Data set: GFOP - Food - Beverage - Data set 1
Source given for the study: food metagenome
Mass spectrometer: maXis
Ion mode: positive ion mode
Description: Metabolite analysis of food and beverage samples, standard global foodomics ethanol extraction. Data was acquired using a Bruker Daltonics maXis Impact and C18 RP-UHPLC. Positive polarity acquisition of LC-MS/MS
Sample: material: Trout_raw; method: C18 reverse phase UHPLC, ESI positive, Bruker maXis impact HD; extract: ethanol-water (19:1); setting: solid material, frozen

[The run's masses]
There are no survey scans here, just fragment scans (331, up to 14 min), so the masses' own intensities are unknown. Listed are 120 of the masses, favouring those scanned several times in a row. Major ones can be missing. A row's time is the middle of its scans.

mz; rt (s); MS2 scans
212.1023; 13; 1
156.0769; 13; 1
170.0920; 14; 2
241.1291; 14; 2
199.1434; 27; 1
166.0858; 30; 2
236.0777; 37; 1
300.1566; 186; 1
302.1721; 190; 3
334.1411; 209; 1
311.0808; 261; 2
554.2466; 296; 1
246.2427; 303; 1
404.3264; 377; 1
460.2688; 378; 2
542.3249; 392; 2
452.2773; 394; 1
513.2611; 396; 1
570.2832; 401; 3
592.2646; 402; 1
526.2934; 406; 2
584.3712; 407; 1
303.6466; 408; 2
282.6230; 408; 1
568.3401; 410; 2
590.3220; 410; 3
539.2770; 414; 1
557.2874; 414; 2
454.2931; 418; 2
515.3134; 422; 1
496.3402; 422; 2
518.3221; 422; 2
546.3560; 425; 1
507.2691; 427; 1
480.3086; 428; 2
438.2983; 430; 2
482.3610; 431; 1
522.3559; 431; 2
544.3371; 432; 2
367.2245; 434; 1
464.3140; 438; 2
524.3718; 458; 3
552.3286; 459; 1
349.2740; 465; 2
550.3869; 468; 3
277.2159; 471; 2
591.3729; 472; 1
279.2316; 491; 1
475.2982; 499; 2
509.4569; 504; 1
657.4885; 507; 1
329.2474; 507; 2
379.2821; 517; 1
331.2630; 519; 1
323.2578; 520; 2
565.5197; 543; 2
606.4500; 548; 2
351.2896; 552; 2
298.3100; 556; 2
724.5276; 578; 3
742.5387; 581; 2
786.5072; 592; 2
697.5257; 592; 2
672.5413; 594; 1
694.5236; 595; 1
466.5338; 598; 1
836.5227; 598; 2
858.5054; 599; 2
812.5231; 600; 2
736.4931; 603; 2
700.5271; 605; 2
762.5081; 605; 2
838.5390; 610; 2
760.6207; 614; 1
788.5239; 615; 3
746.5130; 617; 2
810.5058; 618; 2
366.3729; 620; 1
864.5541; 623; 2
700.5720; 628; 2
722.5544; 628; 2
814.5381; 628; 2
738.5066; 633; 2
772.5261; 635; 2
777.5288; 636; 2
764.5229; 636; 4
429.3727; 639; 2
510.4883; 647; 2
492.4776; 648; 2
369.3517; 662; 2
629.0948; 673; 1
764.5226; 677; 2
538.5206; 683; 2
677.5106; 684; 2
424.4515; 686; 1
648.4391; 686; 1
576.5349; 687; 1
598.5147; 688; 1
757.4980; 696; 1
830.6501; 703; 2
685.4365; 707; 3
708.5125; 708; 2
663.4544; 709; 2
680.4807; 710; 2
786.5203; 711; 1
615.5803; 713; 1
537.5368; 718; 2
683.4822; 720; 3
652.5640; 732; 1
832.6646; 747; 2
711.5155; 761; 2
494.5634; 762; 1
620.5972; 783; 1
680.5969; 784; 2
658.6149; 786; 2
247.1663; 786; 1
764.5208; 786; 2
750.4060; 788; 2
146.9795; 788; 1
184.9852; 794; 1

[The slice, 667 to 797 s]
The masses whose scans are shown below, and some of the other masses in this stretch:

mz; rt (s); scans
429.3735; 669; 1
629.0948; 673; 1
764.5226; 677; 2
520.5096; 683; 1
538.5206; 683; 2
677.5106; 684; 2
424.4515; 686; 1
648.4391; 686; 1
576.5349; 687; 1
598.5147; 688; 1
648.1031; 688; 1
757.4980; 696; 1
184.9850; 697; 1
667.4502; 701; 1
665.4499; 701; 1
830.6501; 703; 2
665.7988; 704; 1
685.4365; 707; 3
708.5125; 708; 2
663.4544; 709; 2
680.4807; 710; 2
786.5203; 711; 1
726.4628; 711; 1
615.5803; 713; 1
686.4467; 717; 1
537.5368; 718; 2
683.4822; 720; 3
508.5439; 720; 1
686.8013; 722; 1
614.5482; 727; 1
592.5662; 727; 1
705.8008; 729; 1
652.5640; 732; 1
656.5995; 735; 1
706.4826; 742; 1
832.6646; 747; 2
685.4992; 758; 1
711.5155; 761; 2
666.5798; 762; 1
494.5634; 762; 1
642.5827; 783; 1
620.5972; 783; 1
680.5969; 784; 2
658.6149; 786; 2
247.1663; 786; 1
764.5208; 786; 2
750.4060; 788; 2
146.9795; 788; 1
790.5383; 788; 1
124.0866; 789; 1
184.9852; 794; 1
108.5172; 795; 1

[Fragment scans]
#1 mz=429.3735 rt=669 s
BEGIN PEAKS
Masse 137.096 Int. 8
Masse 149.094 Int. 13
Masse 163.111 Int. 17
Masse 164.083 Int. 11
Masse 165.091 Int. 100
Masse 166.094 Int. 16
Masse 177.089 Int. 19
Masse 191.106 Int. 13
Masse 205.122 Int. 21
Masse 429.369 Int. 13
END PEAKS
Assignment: C29H49O2+; most likely C29H48O2 as [M+H]+. No structure assigned. Confidence 0.73.
Peaks: 137.096: C9H13O+ | 163.111: C11H15O+ | 164.083: C10H12O2+• | 165.091: C10H13O2+ | 191.106: C12H15O2+ | 205.122: C13H17O2+ | 429.369: C29H49O2+ precursor

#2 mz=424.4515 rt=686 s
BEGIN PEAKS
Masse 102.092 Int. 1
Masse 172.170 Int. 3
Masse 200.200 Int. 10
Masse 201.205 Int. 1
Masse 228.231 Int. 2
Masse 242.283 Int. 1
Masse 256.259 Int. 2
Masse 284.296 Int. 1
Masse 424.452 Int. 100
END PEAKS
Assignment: C28H58NO+; most likely C28H57NO as [M+H]+. No structure assigned. Confidence 0.98. Likely class: Fatty Acyls.
Candidates for C28H57NO [M+H]+, with the chance of each: N-hexadecyldodecanamide, CCCCCCCCCCCCCCCCNC(=O)CCCCCCCCCCC (46%) | N-dodecylhexadecanamide, CCCCCCCCCCCCCCCC(=O)NCCCCCCCCCCCC (14%) | N-octadecyldecanamide, CCCCCCCCCCCCCCCCCCNC(=O)CCCCCCCCC (7%) | N-octylicosanamide, CCCCCCCCCCCCCCCCCCCC(=O)NCCCCCCCC (4%) | N-tetradecyltetradecanamide, CCCCCCCCCCCCCCNC(=O)CCCCCCCCCCCCC (3%) | something else (26%)
Peaks: 172.170: C10H22NO+ | 200.200: C12H26NO+ | 228.231: C14H30NO+ | 242.283: C16H36N+ | 284.296: C18H38NO+ | 424.452: C28H58NO+ precursor

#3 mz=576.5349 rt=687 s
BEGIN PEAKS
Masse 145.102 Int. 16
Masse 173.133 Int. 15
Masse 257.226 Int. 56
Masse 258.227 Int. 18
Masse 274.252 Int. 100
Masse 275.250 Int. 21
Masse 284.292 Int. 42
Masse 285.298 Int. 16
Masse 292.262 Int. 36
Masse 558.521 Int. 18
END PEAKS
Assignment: Likely the lipid Cer 37:3;O2 (C37H69NO3, [M+H]+). A better scan would help confirm this. Confidence 0.89.
Peaks: 145.102: C11H13+ | 173.133: C13H17+ | 257.226: C19H29+ | 274.252: C19H32N+ | 292.262: C19H34NO+ | 558.521: C37H68NO2+ (H2O lost)

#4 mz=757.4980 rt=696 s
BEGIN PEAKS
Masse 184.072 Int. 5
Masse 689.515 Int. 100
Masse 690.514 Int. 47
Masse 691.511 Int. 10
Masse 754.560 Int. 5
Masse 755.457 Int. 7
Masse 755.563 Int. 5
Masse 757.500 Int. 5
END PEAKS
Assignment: Tentative composition C39H75NaO10P+. Another ion of the same compound would help confirm this.

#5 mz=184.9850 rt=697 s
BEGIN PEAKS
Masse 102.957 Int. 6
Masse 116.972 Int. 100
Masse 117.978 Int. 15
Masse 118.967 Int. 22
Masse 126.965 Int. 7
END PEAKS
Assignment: Likely inorganic or metal-containing ion. Confidence 0.80.

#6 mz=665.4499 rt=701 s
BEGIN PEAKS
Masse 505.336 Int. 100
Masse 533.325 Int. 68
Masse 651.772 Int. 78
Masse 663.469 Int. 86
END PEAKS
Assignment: Tentative composition C42H64O4P+. The selected precursor is its M+2 isotope peak.

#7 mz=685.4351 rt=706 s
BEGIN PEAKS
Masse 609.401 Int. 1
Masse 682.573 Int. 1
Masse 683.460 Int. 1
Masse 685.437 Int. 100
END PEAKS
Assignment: Tentative composition C42H63NaO4P+. Another ion of the same compound would help confirm this.

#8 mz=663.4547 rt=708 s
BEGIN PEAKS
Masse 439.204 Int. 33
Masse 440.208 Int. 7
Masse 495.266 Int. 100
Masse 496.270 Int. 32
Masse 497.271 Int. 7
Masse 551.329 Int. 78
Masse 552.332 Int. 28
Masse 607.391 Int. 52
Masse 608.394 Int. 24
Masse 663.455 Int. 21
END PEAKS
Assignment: Tris(2,4-di-tert-butylphenyl)phosphate, C42H63O4P, [M+H]+, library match (level 2). SMILES CC(C)(C)c1ccc(OP(=O)(Oc2ccc(C(C)(C)C)cc2C(C)(C)C)Oc2ccc(C(C)(C)C)cc2C(C)(C)C)c(C(C)(C)C)c1.
Peaks: 439.204: C26H32O4P+ | 495.266: C30H40O4P+ | 551.329: C34H48O4P+ | 607.391: C38H56O4P+ (C4H8 lost) | 663.455: C42H64O4P+ precursor

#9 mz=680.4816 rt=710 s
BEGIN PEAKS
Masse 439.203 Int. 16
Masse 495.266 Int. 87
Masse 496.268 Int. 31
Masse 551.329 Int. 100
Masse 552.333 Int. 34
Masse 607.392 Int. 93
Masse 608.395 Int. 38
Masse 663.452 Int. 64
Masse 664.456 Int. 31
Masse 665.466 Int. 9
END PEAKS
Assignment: Elutes with scan 8, and the two masses fit one molecule, C42H63O4P, as [M+H]+ there and [M+NH4]+ here. Likely Tris(2,4-di-tert-butylphenyl)phosphate, CC(C)(C)c1ccc(OP(=O)(Oc2ccc(C(C)(C)C)cc2C(C)(C)C)Oc2ccc(C(C)(C)C)cc2C(C)(C)C)c(C(C)(C)C)c1 (C42H63O4P, [M+NH4]+). Confidence 0.80. Likely class: Organic phosphoric acids and derivatives.
Candidates for C42H63O4P [M+NH4]+, with the chance of each: Tris(2,4-di-tert-butylphenyl)phosphate, CC(C)(C)c1ccc(OP(=O)(Oc2ccc(C(C)(C)C)cc2C(C)(C)C)Oc2ccc(C(C)(C)C)cc2C(C)(C)C)c(C(C)(C)C)c1 (80%) | something else (20%)
Peaks: 439.203: C26H32O4P+ | 495.266: C30H40O4P+ | 551.329: C34H48O4P+ | 607.392: C38H56O4P+ (C4H11N lost) | 663.452: C42H64O4P+ (NH3 lost)

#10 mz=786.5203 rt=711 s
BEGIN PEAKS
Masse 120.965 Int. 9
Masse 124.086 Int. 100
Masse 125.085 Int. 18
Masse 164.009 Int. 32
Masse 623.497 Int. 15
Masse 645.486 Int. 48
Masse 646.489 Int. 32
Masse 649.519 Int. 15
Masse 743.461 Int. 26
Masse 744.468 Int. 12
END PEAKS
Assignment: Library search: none. No formula scored well. Low-mass fragments fit 124.086 C6H10N3+.

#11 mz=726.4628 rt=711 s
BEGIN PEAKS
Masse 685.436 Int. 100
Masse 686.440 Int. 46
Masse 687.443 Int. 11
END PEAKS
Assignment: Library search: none. Ranked ion formulas (unconfirmed): C35H68NO14+ 0.25.

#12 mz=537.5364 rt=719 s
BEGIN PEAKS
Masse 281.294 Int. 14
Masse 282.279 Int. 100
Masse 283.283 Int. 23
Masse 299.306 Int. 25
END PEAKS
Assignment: Tentatively N-[2-(hexadecanoylamino)ethyl]hexadecanamide, CCCCCCCCCCCCCCCC(=O)NCCNC(=O)CCCCCCCCCCCCCCC or a related isomer (C34H68N2O2, [M+H]+). Confidence 0.68.
Peaks: 281.294: C18H37N2+ | 282.279: C18H36NO+ | 299.306: C18H39N2O+

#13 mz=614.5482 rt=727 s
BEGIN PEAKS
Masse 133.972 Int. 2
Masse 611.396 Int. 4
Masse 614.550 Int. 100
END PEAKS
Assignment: The ion is C38H73NNaO3+. Another ion of the same compound would help confirm this.

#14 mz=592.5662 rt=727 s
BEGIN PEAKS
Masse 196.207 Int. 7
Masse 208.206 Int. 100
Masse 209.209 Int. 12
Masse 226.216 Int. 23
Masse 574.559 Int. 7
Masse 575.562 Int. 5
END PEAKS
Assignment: A weak lead: Cer 38:2;O2, C38H73NO3, [M+H]+. Confidence 0.65.
Peaks: 208.206: C14H26N+ | 226.216: C14H28NO+

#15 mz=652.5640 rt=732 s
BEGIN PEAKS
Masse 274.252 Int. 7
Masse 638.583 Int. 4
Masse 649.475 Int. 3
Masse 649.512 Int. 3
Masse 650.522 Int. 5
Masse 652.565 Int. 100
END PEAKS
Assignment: The ion is C41H75NNaO3+. Another ion of the same compound would help confirm this.

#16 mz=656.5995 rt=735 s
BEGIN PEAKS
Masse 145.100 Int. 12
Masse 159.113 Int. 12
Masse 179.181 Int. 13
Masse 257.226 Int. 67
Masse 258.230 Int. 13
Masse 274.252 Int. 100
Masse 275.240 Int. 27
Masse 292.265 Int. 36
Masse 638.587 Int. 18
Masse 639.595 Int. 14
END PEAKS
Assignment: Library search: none. No formula scored well. Mass differences fit H2O to 638.587.

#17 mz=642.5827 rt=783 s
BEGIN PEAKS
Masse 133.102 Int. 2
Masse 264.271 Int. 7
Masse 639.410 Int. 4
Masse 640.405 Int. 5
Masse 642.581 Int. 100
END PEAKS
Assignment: The ion is C40H77NNaO3+. Another ion of the same compound would help confirm this.

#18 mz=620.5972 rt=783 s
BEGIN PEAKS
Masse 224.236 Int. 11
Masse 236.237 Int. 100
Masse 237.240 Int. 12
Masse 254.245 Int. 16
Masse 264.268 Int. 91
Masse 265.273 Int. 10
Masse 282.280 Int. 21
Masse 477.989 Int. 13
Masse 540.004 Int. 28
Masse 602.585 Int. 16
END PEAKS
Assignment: [M+H]+ of Cer 40:2;O2, C40H77NO3 (rule-based lipid annotation). Sum composition; the individual chains are not resolved.
Peaks: 224.236: C15H30N+ | 236.237: C16H30N+ | 264.268: C18H34N+ | 282.280: C18H36NO+ | 602.585: C40H76NO2+ (H2O lost)

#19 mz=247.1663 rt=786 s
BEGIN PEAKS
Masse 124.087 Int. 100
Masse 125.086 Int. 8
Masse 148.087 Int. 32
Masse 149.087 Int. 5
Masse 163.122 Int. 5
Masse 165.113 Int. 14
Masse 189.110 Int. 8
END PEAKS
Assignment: Tentative composition C12H19N6+. Confidence 0.74.
Peaks: 124.087: C6H10N3+ | 148.087: C8H10N3+ (C4H9N3 lost) | 163.122: C10H15N2+ (C2H4N4 lost) | 165.113: C8H13N4+ (C4H6N2 lost)

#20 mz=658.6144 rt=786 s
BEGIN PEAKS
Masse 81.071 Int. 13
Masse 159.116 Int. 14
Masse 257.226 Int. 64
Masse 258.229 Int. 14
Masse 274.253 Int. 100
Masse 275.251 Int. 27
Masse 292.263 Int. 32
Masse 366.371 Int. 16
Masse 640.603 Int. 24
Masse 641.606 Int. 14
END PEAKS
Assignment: C43H80NO3+; most likely C43H79NO3 as [M+H]+. No structure assigned. Confidence 0.95.
Peaks: 159.116: C12H15+ | 257.226: C19H29+ | 274.253: C19H32N+ | 292.263: C19H34NO+ | 366.371: C24H48NO+ | 640.603: C43H78NO2+ (H2O lost)

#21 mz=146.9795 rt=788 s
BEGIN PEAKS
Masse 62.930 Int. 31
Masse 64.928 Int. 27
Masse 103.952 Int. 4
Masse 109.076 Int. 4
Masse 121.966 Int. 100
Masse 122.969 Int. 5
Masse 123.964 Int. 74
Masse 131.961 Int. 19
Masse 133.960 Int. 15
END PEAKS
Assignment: Likely inorganic or metal-containing ion. Confidence 0.80.

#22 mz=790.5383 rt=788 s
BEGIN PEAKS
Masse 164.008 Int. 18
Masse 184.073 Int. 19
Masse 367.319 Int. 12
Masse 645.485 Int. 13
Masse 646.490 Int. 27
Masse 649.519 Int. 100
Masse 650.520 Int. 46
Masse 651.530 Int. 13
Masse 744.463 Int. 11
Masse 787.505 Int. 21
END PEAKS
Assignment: The ion is C45H77NO8P+. Confidence 0.99.
Peaks: 184.073: C5H15NO4P+ | 367.319: C23H43O3+ | 649.519: C43H69O4+ | 651.530: C43H71O4+

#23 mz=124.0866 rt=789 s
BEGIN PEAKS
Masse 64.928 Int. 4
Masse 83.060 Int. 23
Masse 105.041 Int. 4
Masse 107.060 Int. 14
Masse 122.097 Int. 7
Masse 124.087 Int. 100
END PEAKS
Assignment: The ion is C6H10N3+. Confidence 1.00.
Peaks: 83.060: C4H7N2+ (C2H3N lost) | 107.060: C6H7N2+ (NH3 lost) | 124.087: C6H10N3+ precursor

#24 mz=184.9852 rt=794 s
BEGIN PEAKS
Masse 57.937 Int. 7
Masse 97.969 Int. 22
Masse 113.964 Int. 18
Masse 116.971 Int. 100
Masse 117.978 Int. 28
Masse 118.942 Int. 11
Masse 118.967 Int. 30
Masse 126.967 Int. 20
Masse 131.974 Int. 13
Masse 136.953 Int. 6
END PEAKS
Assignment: Likely inorganic or metal-containing ion. Confidence 0.80.

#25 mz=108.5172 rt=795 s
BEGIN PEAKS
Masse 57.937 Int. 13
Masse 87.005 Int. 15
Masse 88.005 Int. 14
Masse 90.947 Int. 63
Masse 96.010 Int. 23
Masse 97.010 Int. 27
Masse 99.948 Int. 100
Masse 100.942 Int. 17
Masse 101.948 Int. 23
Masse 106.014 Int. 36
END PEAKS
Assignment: Likely inorganic or metal-containing ion. A better scan would help confirm this. Confidence 0.78.

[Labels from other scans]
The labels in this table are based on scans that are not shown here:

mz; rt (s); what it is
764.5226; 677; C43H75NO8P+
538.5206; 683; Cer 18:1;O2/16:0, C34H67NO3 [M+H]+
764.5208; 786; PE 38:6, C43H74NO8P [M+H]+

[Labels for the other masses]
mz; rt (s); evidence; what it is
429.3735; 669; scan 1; probably C29H48O2 [M+H]+
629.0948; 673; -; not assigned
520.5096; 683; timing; probably [M+H-H2O]+ of the molecule that gives 538.5206 (Cer 18:1;O2/16:0)
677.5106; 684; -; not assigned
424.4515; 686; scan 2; probably C28H57NO [M+H]+
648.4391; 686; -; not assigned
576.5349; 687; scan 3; likely Cer 37:3;O2, C37H69NO3 [M+H]+
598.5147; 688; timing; probably [M+Na]+ of the molecule that gives 576.5349 (likely Cer 37:3;O2)
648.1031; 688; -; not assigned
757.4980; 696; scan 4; tentatively C39H75NaO10P+
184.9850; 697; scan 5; probably an inorganic or metal-containing ion
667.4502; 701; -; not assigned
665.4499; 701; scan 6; perhaps an isotope peak of C42H64O4P+
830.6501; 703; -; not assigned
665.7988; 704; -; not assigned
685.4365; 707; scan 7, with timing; probably [M+Na]+ of the molecule that gives 663.4544 (putatively Tris(2,4-di-tert-butylphenyl)phosphate), usually a lab contaminant
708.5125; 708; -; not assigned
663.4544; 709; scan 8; putatively Tris(2,4-di-tert-butylphenyl)phosphate, C42H63O4P [M+H]+, usually a lab contaminant
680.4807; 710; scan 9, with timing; probably [M+NH4]+ of the molecule that gives 663.4544 (putatively Tris(2,4-di-tert-butylphenyl)phosphate), usually a lab contaminant
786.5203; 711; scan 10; not assigned
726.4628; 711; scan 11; not assigned
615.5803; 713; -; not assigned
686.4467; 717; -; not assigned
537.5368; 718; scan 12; tentatively N-[2-(hexadecanoylamino)ethyl]hexadecanamide or an isomer, C34H68N2O2 [M+H]+, usually a lab contaminant
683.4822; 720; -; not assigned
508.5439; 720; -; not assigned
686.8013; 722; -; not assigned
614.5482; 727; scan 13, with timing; probably [M+Na]+ of the molecule that gives 592.5662 (tentatively Cer 38:2;O2)
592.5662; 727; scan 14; tentatively Cer 38:2;O2, C38H73NO3 [M+H]+
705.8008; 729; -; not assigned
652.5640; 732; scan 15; probably C41H75NNaO3+
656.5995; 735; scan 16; not assigned
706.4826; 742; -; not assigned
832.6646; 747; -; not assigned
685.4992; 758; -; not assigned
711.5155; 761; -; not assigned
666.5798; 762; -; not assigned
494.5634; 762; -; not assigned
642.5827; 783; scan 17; probably C40H77NNaO3+
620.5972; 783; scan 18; Cer 40:2;O2, C40H77NO3 [M+H]+
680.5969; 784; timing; probably [M+Na]+ of the molecule that gives 658.6149 (C43H79NO3)
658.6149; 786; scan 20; probably C43H79NO3 [M+H]+
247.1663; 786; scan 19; tentatively C12H19N6+
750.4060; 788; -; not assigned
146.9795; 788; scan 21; probably an inorganic or metal-containing ion
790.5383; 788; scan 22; C45H77NO8P+
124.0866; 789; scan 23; C6H10N3+
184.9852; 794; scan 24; probably an inorganic or metal-containing ion
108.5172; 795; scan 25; probably an inorganic or metal-containing ion

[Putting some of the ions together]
- At 683 s, 2 masses probably come from one molecule, Cer 18:1;O2/16:0 (C34H67NO3): 538.5206 [M+H]+ and 520.5096 [M+H-H2O]+.
- At 687 s, 2 masses probably come from one molecule, likely Cer 37:3;O2 (C37H69NO3): 576.5349 [M+H]+ and 598.5147 [M+Na]+.
- At 709 s, 3 masses probably come from one molecule, putatively Tris(2,4-di-tert-butylphenyl)phosphate (C42H63O4P), usually a lab contaminant: 663.4544 [M+H]+, 685.4365 [M+Na]+ and 680.4807 [M+NH4]+.
- At 727 s, 2 masses probably come from one molecule, tentatively Cer 38:2;O2 (C38H73NO3): 592.5662 [M+H]+ and 614.5482 [M+Na]+.
- At 786 s, 2 masses probably come from one molecule, C43H79NO3: 658.6149 [M+H]+ and 680.5969 [M+Na]+.